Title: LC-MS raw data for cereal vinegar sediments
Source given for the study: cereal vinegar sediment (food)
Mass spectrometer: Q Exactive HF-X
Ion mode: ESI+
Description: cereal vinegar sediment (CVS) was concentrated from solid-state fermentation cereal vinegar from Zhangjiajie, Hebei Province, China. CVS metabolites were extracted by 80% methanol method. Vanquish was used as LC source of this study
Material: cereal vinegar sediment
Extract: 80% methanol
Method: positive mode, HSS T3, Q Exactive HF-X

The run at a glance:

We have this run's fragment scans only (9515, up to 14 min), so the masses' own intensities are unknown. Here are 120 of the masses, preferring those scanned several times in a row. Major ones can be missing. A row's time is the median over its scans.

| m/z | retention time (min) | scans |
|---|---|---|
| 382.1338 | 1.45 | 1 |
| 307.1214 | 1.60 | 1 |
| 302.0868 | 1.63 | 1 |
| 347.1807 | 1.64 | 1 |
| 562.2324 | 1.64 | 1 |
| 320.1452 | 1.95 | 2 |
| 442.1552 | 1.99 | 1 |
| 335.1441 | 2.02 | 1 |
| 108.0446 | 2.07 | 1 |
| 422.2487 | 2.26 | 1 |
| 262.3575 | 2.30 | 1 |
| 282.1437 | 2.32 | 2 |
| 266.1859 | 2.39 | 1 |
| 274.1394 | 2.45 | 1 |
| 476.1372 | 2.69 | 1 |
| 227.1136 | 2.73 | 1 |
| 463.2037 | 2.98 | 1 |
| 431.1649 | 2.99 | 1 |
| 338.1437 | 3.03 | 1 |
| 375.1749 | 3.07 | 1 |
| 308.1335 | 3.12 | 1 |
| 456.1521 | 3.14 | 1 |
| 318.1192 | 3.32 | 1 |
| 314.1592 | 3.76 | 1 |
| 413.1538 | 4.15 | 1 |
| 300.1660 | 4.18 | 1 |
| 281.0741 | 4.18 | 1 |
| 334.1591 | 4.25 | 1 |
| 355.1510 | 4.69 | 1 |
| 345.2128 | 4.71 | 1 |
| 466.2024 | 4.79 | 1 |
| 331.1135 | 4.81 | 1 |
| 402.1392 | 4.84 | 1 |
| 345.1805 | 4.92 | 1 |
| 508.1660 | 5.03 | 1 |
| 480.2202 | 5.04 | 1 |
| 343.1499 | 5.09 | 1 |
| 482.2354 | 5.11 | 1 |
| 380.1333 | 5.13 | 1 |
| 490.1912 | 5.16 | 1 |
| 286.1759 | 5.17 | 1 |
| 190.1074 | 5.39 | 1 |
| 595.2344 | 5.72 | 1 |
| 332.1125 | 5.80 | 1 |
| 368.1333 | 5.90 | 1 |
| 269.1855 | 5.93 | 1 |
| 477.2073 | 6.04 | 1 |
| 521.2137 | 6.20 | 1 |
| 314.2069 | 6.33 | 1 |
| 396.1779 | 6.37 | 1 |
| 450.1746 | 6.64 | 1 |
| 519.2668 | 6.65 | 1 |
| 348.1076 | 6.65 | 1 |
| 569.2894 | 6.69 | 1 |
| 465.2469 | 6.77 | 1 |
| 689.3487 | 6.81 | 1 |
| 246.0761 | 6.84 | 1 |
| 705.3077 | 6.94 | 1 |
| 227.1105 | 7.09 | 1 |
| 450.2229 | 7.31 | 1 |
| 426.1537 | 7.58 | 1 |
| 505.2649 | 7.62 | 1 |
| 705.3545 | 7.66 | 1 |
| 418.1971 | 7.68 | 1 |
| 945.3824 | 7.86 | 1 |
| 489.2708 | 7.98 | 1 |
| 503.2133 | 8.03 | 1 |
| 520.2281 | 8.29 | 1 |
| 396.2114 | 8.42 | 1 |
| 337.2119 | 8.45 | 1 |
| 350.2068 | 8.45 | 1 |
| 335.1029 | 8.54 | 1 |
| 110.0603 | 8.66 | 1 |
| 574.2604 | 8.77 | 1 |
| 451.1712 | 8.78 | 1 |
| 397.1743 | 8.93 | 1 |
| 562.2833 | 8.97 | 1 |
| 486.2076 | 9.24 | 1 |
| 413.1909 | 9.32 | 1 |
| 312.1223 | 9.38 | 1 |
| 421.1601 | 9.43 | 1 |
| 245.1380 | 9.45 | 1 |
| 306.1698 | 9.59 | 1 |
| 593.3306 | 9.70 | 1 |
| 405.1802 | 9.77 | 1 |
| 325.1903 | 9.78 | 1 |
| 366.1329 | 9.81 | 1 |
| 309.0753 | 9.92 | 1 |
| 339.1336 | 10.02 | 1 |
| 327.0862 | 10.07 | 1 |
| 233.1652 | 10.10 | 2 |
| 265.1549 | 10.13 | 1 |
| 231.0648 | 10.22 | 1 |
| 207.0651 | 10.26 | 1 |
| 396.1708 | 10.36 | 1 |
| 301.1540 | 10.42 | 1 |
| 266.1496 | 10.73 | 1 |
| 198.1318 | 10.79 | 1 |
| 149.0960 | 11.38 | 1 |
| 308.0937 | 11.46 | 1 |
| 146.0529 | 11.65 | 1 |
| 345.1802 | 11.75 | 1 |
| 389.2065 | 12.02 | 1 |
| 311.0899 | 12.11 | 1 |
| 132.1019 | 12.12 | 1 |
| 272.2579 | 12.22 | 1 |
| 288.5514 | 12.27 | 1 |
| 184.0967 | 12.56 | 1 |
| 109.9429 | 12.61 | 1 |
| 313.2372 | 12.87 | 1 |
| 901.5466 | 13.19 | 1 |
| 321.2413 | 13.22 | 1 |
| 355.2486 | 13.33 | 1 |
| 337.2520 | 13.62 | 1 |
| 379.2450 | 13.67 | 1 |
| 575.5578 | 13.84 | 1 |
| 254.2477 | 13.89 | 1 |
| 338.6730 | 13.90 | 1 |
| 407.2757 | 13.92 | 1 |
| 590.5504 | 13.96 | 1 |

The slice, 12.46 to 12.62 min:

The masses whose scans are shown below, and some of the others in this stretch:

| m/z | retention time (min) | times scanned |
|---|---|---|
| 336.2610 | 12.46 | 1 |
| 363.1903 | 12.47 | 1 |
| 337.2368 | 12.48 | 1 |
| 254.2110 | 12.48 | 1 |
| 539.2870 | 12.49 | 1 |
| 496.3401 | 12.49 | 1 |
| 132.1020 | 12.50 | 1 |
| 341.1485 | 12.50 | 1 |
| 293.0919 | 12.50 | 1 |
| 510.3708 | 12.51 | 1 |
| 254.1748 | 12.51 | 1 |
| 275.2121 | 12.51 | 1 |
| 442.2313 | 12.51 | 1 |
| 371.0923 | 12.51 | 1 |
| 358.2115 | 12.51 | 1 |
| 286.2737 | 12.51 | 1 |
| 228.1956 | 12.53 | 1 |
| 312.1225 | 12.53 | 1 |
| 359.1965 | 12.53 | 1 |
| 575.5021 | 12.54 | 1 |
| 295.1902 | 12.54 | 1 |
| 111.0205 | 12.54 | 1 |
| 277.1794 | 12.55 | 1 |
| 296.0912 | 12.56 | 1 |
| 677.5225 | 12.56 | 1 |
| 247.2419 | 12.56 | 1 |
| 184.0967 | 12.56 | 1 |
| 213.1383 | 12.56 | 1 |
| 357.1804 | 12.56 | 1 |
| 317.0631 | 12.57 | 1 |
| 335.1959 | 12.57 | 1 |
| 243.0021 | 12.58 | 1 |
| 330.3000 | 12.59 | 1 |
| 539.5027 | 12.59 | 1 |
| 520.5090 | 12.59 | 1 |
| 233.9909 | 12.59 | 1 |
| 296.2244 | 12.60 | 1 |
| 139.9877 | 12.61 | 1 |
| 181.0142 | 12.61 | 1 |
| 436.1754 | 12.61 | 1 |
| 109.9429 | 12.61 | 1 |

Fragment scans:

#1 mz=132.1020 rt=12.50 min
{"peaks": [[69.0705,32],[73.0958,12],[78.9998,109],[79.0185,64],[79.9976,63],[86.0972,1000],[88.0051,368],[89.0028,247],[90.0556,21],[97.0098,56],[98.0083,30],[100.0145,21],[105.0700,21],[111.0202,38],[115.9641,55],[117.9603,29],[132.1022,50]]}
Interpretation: C6H14NO2+; most likely C6H13NO2 as [M+H]+. No structure assigned. Likely class: Carboxylic acids and derivatives.
Structure candidates for C6H13NO2 [M+H]+, most likely first:
  Leucine, CC(C)CC(N)C(=O)O: 0.13
  Isoleucine, CCC(C)C(N)C(=O)O: 0.06
  Norleucine, CCCCC(N)C(=O)O: 0.04
  not listed: 0.77
Peak formulas, by exact mass:
  m/z 132.1022 precursor
  m/z 86.0972 C5H12N+ (CH2O2 lost)

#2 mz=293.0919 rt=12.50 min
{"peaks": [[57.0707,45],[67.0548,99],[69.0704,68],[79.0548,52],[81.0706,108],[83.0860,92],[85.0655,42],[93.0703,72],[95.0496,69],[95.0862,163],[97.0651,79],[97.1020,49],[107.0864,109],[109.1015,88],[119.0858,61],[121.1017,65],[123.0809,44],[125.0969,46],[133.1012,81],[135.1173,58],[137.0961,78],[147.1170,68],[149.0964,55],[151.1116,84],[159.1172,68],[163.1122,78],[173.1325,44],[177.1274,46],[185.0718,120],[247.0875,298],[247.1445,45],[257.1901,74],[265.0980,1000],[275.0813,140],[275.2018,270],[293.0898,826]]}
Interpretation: C17H13N2O3+; most likely C17H12N2O3 as [M+H]+. No structure assigned.
Peak formulas, by exact mass:
  m/z 265.0980 C16H13N2O2+ (CO lost)
  m/z 247.0875 C16H11N2O+ (CH2O2 lost)
  m/z 185.0718 C11H9N2O+ (C6H4O2 lost)
  m/z 95.0496 C6H7O+ (C11H6N2O2 lost)
  m/z 79.0548 C6H7+
  m/z 67.0548 C5H7+

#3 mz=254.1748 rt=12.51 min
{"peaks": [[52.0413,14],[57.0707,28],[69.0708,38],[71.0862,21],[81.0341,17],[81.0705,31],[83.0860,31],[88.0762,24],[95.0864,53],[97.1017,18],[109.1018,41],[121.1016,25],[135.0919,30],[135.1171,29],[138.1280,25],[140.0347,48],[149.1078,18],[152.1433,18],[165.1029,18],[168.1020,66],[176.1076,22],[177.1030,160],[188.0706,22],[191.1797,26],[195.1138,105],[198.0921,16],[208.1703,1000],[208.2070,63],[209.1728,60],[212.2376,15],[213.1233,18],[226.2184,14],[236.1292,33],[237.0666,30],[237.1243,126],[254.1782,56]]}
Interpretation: The ion is C14H24NO3+.
Peak formulas, by exact mass:
  m/z 254.1782 precursor
  m/z 208.1703 C13H22NO+ (CH2O2 lost)
  m/z 168.1020 C9H14NO2+ (C5H10O lost)
  m/z 140.0347 C6H6NO3+ (C8H18 lost)
  m/z 109.1018 C8H13+ (C6H11NO3 lost)
  m/z 95.0864 C7H11+ (C7H13NO3 lost)

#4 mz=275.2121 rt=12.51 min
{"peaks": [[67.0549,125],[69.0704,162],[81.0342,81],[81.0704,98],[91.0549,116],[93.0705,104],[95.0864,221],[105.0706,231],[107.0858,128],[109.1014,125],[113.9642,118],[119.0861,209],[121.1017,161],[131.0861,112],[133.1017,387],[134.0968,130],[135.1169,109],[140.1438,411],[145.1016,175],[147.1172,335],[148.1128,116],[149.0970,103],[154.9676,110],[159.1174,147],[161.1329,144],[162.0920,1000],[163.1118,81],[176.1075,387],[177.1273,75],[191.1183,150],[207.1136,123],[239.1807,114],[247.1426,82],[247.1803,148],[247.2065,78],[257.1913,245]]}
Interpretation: Low-mass fragments fit 161.1329 C12H17+, 159.1174 C12H15+, 149.0970 C10H13O+, 148.1128 C10H14N+, 147.1172 C11H15+, 145.1016 C11H13+, 140.1438 C9H18N+, 135.1169 C10H15+, 134.0968 C9H12N+, 133.1017 C10H13+, 131.0861 C10H11+, 121.1017 C9H13+, 119.0861 C9H11+, 109.1014 C8H13+, 107.0858 C8H11+, 105.0706 C8H9+, 95.0864 C7H11+, 93.0705 C7H9+, 91.0549 C7H7+, 81.0704 C6H9+, 81.0342 C5H5O+, 69.0704 C5H9+, 67.0549 C5H7+. Formula candidates: C17H27N2O+ 0.44. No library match.

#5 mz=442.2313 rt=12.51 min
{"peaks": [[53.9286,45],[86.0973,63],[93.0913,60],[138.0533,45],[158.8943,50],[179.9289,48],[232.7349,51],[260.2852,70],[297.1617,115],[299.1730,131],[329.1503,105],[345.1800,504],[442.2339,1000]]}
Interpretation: Low-mass fragments fit 86.0973 C5H12N+. Formula candidates: C22H33N3NaO5+ 0.09. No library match.

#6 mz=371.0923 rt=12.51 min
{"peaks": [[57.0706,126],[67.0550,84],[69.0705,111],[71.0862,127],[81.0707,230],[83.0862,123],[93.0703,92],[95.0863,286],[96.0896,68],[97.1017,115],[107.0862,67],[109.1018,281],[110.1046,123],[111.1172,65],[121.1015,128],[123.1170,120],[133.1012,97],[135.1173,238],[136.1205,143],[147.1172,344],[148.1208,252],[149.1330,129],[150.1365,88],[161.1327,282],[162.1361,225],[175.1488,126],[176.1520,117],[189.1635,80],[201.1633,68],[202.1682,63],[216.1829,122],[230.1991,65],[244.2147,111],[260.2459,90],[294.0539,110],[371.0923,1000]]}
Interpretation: Low-mass fragments fit 161.1327 C12H17+, 149.1330 C11H17+, 147.1172 C11H15+, 135.1173 C10H15+, 133.1012 C10H13+, 123.1170 C9H15+, 121.1015 C9H13+, 111.1172 C8H15+, 109.1018 C8H13+, 107.0862 C8H11+, 97.1017 C7H13+, 95.0863 C7H11+, 93.0703 C7H9+, 83.0862 C6H11+, 81.0707 C6H9+, 71.0862 C5H11+, 69.0705 C5H9+, 67.0550 C5H7+, 57.0706 C4H9+. Formula candidates: C17H21Cl2N2O3+ 0.28. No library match.

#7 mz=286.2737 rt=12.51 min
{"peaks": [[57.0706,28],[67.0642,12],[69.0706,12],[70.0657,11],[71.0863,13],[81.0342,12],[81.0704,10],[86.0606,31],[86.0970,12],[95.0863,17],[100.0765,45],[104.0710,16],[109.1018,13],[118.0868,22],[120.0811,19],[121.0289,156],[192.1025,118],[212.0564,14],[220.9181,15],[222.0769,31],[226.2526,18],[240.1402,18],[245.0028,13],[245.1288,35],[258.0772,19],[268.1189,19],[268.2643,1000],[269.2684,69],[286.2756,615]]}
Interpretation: The ion is C17H36NO2+.
Peak formulas, by exact mass:
  m/z 286.2756 precursor
  m/z 268.2643 C17H34NO+ (H2O lost)
  m/z 100.0765 C5H10NO+ (C12H26O lost)

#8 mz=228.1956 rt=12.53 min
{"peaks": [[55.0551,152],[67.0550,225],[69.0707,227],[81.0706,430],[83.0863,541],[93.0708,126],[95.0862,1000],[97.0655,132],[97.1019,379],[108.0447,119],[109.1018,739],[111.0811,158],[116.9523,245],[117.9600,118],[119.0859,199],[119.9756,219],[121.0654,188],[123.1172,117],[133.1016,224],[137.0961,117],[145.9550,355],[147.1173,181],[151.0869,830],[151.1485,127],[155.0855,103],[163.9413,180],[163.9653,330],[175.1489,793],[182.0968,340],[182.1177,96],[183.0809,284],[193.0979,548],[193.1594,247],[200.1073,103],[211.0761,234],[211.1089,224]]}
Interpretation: The ion is C13H26NO2+.
Peak formulas, by exact mass:
  m/z 193.1594 C13H21O+ (H2O + NH3 lost)
  m/z 175.1489 C13H19+ (2 H2O + NH3 lost)
  m/z 151.1485 C11H19+ (C2H7NO2 lost)
  m/z 147.1173 C11H15+
  m/z 133.1016 C10H13+
  m/z 123.1172 C9H15+ (C4H11NO2 lost)
  m/z 121.0654 C8H9O+
  m/z 119.0859 C9H11+
  m/z 111.0811 C7H11O+ (C6H15NO lost)
  m/z 109.1018 C8H13+ (C5H13NO2 lost)
  m/z 97.1019 C7H13+ (C6H13NO2 lost)
  m/z 97.0655 C6H9O+ (C7H17NO lost)
  m/z 95.0862 C7H11+ (C6H15NO2 lost)
  m/z 93.0708 C7H9+
  m/z 83.0863 C6H11+ (C7H15NO2 lost)
  m/z 81.0706 C6H9+ (C7H17NO2 lost)
  m/z 69.0707 C5H9+ (C8H17NO2 lost)
  m/z 67.0550 C5H7+ (C8H19NO2 lost)
  m/z 55.0551 C4H7+ (C9H19NO2 lost)

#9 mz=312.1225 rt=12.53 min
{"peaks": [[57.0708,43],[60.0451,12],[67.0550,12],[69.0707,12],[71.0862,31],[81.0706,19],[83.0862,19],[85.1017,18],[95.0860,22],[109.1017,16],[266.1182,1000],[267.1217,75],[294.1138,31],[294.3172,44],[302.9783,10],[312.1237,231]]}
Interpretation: Tentative composition C18H18NO4+. May be an in-source fragment.
Peak formulas, by exact mass:
  m/z 312.1237 precursor
  m/z 266.1182 C17H16NO2+ (CH2O2 lost)
  m/z 57.0708 C4H9+

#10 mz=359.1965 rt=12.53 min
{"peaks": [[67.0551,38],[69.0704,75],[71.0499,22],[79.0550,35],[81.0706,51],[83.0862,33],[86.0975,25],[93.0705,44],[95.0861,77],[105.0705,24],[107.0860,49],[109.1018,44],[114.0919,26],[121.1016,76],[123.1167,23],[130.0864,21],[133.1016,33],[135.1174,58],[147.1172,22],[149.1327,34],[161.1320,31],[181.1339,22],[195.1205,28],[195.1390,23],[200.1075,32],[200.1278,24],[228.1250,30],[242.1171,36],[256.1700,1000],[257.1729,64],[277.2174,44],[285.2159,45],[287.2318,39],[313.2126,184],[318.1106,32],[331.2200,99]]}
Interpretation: Low-mass fragments fit 135.1174 C10H15+, 121.1016 C9H13+, 95.0861 C7H11+, 81.0706 C6H9+, 69.0704 C5H9+. Formula candidates: C20H27N2O4+ 0.45. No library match.

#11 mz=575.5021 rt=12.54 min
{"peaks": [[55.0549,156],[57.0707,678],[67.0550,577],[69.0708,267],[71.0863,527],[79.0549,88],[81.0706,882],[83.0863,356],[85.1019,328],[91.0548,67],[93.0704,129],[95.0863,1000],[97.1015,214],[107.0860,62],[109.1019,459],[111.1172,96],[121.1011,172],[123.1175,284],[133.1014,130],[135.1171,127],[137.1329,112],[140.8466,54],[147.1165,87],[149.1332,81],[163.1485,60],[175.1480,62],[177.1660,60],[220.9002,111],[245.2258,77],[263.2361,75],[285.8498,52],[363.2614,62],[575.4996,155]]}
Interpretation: C37H67O4+; most likely C37H68O5 as [M+H-H2O]+. No structure assigned.
Peak formulas, by exact mass:
  m/z 575.4996 precursor
  m/z 175.1480 C13H19+
  m/z 163.1485 C12H19+
  m/z 149.1332 C11H17+
  m/z 147.1165 C11H15+
  m/z 137.1329 C10H17+
  m/z 135.1171 C10H15+
  m/z 133.1014 C10H13+
  m/z 123.1175 C9H15+
  m/z 121.1011 C9H13+
  m/z 111.1172 C8H15+
  m/z 109.1019 C8H13+
  m/z 107.0860 C8H11+
  m/z 97.1015 C7H13+
  m/z 95.0863 C7H11+
  m/z 93.0704 C7H9+
  m/z 91.0548 C7H7+
  m/z 85.1019 C6H13+
  m/z 83.0863 C6H11+
  m/z 81.0706 C6H9+
  m/z 79.0549 C6H7+
  m/z 71.0863 C5H11+
  m/z 69.0708 C5H9+
  m/z 67.0550 C5H7+
  m/z 57.0707 C4H9+
  m/z 55.0549 C4H7+

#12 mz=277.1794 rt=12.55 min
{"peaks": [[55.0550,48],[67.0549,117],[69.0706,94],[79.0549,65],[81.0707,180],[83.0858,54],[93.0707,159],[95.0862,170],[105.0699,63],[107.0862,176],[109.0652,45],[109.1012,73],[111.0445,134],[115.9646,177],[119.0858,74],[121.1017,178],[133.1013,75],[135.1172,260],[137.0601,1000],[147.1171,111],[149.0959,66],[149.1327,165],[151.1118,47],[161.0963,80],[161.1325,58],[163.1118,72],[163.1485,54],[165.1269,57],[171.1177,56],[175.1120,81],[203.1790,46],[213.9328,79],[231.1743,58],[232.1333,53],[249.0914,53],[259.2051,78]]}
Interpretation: The ion is C17H25O3+.
Peak formulas, by exact mass:
  m/z 175.1120 C12H15O+ (C5H10O2 lost)
  m/z 171.1177 C13H15+ (C4H10O3 lost)
  m/z 163.1485 C12H19+ (C5H6O3 lost)
  m/z 163.1118 C11H15O+ (C6H10O2 lost)
  m/z 161.1325 C12H17+ (C5H8O3 lost)
  m/z 161.0963 C11H13O+ (C6H12O2 lost)
  m/z 151.1118 C10H15O+ (C7H10O2 lost)
  m/z 149.1327 C11H17+ (C6H8O3 lost)
  m/z 149.0959 C10H13O+ (C7H12O2 lost)
  m/z 147.1171 C11H15+ (C6H10O3 lost)
  m/z 137.0601 C8H9O2+ (C9H16O lost)
  m/z 135.1172 C10H15+ (C7H10O3 lost)
  m/z 133.1013 C10H13+ (C7H12O3 lost)
  m/z 121.1017 C9H13+ (C8H12O3 lost)
  m/z 119.0858 C9H11+ (C8H14O3 lost)
  m/z 111.0445 C6H7O2+ (C11H18O lost)
  m/z 109.1012 C8H13+ (C9H12O3 lost)
  m/z 109.0652 C7H9O+ (C10H16O2 lost)
  m/z 107.0862 C8H11+ (C9H14O3 lost)
  m/z 105.0699 C8H9+ (C9H16O3 lost)
  m/z 95.0862 C7H11+ (C10H14O3 lost)
  m/z 93.0707 C7H9+ (C10H16O3 lost)
  m/z 83.0858 C6H11+ (C11H14O3 lost)
  m/z 81.0707 C6H9+ (C11H16O3 lost)
  m/z 79.0549 C6H7+ (C11H18O3 lost)
  m/z 69.0706 C5H9+
  m/z 67.0549 C5H7+
  m/z 55.0550 C4H7+

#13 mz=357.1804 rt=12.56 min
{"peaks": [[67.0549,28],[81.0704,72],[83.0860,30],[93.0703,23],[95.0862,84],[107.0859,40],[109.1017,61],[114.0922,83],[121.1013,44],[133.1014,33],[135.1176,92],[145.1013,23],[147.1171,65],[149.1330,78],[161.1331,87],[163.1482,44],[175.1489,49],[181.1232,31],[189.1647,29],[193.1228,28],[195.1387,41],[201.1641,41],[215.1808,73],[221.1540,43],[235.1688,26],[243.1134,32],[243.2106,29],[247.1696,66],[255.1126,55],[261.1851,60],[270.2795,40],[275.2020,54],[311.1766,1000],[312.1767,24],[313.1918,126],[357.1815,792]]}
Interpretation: Tentative composition C20H25N2O4+.
Peak formulas, by exact mass:
  m/z 357.1815 precursor
  m/z 313.1918 C19H25N2O2+ (CO2 lost)
  m/z 311.1766 C19H23N2O2+ (CH2O2 lost)
  m/z 261.1851 C17H25O2+ (C3N2O2 lost)
  m/z 247.1696 C16H23O2+ (C4H2N2O2 lost)
  m/z 221.1540 C14H21O2+ (C6H4N2O2 lost)
  m/z 215.1808 C16H23+ (C4H2N2O4 lost)
  m/z 201.1641 C15H21+ (C5H4N2O4 lost)
  m/z 195.1387 C12H19O2+ (C8H6N2O2 lost)
  m/z 175.1489 C13H19+ (C7H6N2O4 lost)
  m/z 163.1482 C12H19+ (C8H6N2O4 lost)
  m/z 161.1331 C12H17+ (C8H8N2O4 lost)
  m/z 149.1330 C11H17+
  m/z 147.1171 C11H15+
  m/z 135.1176 C10H15+
  m/z 121.1013 C9H13+
  m/z 114.0922 C6H12NO+
  m/z 109.1017 C8H13+
  m/z 95.0862 C7H11+
  m/z 81.0704 C6H9+

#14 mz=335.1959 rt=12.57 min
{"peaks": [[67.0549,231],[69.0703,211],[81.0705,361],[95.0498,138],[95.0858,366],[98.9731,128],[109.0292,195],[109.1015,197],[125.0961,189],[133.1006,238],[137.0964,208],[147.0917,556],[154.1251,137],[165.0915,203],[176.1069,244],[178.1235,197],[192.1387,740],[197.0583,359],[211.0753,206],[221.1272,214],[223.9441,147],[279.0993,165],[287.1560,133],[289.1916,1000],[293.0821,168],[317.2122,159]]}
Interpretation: Tentative composition C18H27N2O4+.
Peak formulas, by exact mass:
  m/z 289.1916 C17H25N2O2+ (CH2O2 lost)
  m/z 192.1387 C12H18NO+ (C6H9NO3 lost)
  m/z 178.1235 C11H16NO+ (C7H11NO3 lost)
  m/z 176.1069 C11H14NO+ (C7H13NO3 lost)
  m/z 165.0915 C10H13O2+ (C8H14N2O2 lost)
  m/z 147.0917 C9H11N2+ (C9H16O4 lost)
  m/z 137.0964 C9H13O+ (C9H14N2O3 lost)
  m/z 125.0961 C8H13O+
  m/z 109.1015 C8H13+
  m/z 109.0292 C6H5O2+
  m/z 95.0858 C7H11+
  m/z 95.0498 C6H7O+
  m/z 81.0705 C6H9+
  m/z 69.0703 C5H9+
  m/z 67.0549 C5H7+

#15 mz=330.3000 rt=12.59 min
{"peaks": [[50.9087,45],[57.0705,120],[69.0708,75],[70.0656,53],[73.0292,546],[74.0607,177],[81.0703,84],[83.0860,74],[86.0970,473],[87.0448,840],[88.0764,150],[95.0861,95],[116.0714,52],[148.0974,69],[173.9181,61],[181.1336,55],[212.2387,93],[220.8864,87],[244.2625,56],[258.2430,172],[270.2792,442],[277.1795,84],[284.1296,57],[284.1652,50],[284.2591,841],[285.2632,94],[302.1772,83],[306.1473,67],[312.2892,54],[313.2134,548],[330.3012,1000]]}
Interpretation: The ion is C19H40NO3+.
Peak formulas, by exact mass:
  m/z 330.3012 precursor
  m/z 284.2591 C17H34NO2+ (C2H6O lost)
  m/z 258.2430 C15H32NO2+ (C4H8O lost)
  m/z 212.2387 C14H30N+ (C5H10O3 lost)
  m/z 148.0974 C6H14NO3+ (C13H26 lost)
  m/z 116.0714 C5H10NO2+
  m/z 95.0861 C7H11+
  m/z 88.0764 C4H10NO+
  m/z 87.0448 C4H7O2+
  m/z 86.0970 C5H12N+
  m/z 83.0860 C6H11+
  m/z 81.0703 C6H9+
  m/z 74.0607 C3H8NO+
  m/z 73.0292 C3H5O2+
  m/z 70.0656 C4H8N+
  m/z 69.0708 C5H9+
  m/z 57.0705 C4H9+

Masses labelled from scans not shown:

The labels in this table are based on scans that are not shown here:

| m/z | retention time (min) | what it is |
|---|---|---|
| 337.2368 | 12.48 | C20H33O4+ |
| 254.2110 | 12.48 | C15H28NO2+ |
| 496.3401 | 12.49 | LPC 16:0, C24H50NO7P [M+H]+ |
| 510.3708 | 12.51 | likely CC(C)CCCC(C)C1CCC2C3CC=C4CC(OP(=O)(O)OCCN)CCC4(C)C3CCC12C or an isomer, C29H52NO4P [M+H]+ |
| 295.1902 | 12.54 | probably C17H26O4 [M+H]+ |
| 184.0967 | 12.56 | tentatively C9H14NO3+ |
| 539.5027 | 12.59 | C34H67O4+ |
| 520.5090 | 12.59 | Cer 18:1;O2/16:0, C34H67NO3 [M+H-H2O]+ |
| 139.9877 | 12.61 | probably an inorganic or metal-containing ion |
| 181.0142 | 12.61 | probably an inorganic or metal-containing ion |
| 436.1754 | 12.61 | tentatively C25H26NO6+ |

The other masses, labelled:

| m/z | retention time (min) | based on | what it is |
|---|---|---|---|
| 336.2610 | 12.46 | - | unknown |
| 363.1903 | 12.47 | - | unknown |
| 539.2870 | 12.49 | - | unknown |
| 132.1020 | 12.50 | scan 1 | probably C6H13NO2 [M+H]+ |
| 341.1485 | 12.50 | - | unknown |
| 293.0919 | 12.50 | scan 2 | probably C17H12N2O3 [M+H]+ |
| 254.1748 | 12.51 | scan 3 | C14H24NO3+ |
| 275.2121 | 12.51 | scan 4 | unknown |
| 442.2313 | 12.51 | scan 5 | unknown |
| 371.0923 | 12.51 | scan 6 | unknown |
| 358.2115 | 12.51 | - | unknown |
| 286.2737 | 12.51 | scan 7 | C17H36NO2+ |
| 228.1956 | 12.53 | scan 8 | C13H26NO2+ |
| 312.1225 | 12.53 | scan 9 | tentatively C18H18NO4+ |
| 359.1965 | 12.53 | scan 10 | unknown |
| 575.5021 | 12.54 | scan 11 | probably C37H68O5 [M+H-H2O]+ |
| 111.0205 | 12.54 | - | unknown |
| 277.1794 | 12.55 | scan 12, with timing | probably [M+H-H2O]+ of the molecule that gives 295.1902 (C17H26O4) |
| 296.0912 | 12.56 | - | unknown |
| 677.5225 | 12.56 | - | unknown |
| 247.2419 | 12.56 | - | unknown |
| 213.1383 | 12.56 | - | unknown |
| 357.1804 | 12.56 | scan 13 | tentatively C20H25N2O4+ |
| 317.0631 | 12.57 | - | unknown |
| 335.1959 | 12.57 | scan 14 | tentatively C18H27N2O4+ |
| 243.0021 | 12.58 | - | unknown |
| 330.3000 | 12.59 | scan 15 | C19H40NO3+ |
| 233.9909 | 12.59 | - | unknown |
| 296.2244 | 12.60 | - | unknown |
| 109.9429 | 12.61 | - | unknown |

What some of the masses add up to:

- At 12.54 min, 2 masses probably come from one molecule, C17H26O4: 295.1902 [M+H]+ and 277.1794 [M+H-H2O]+.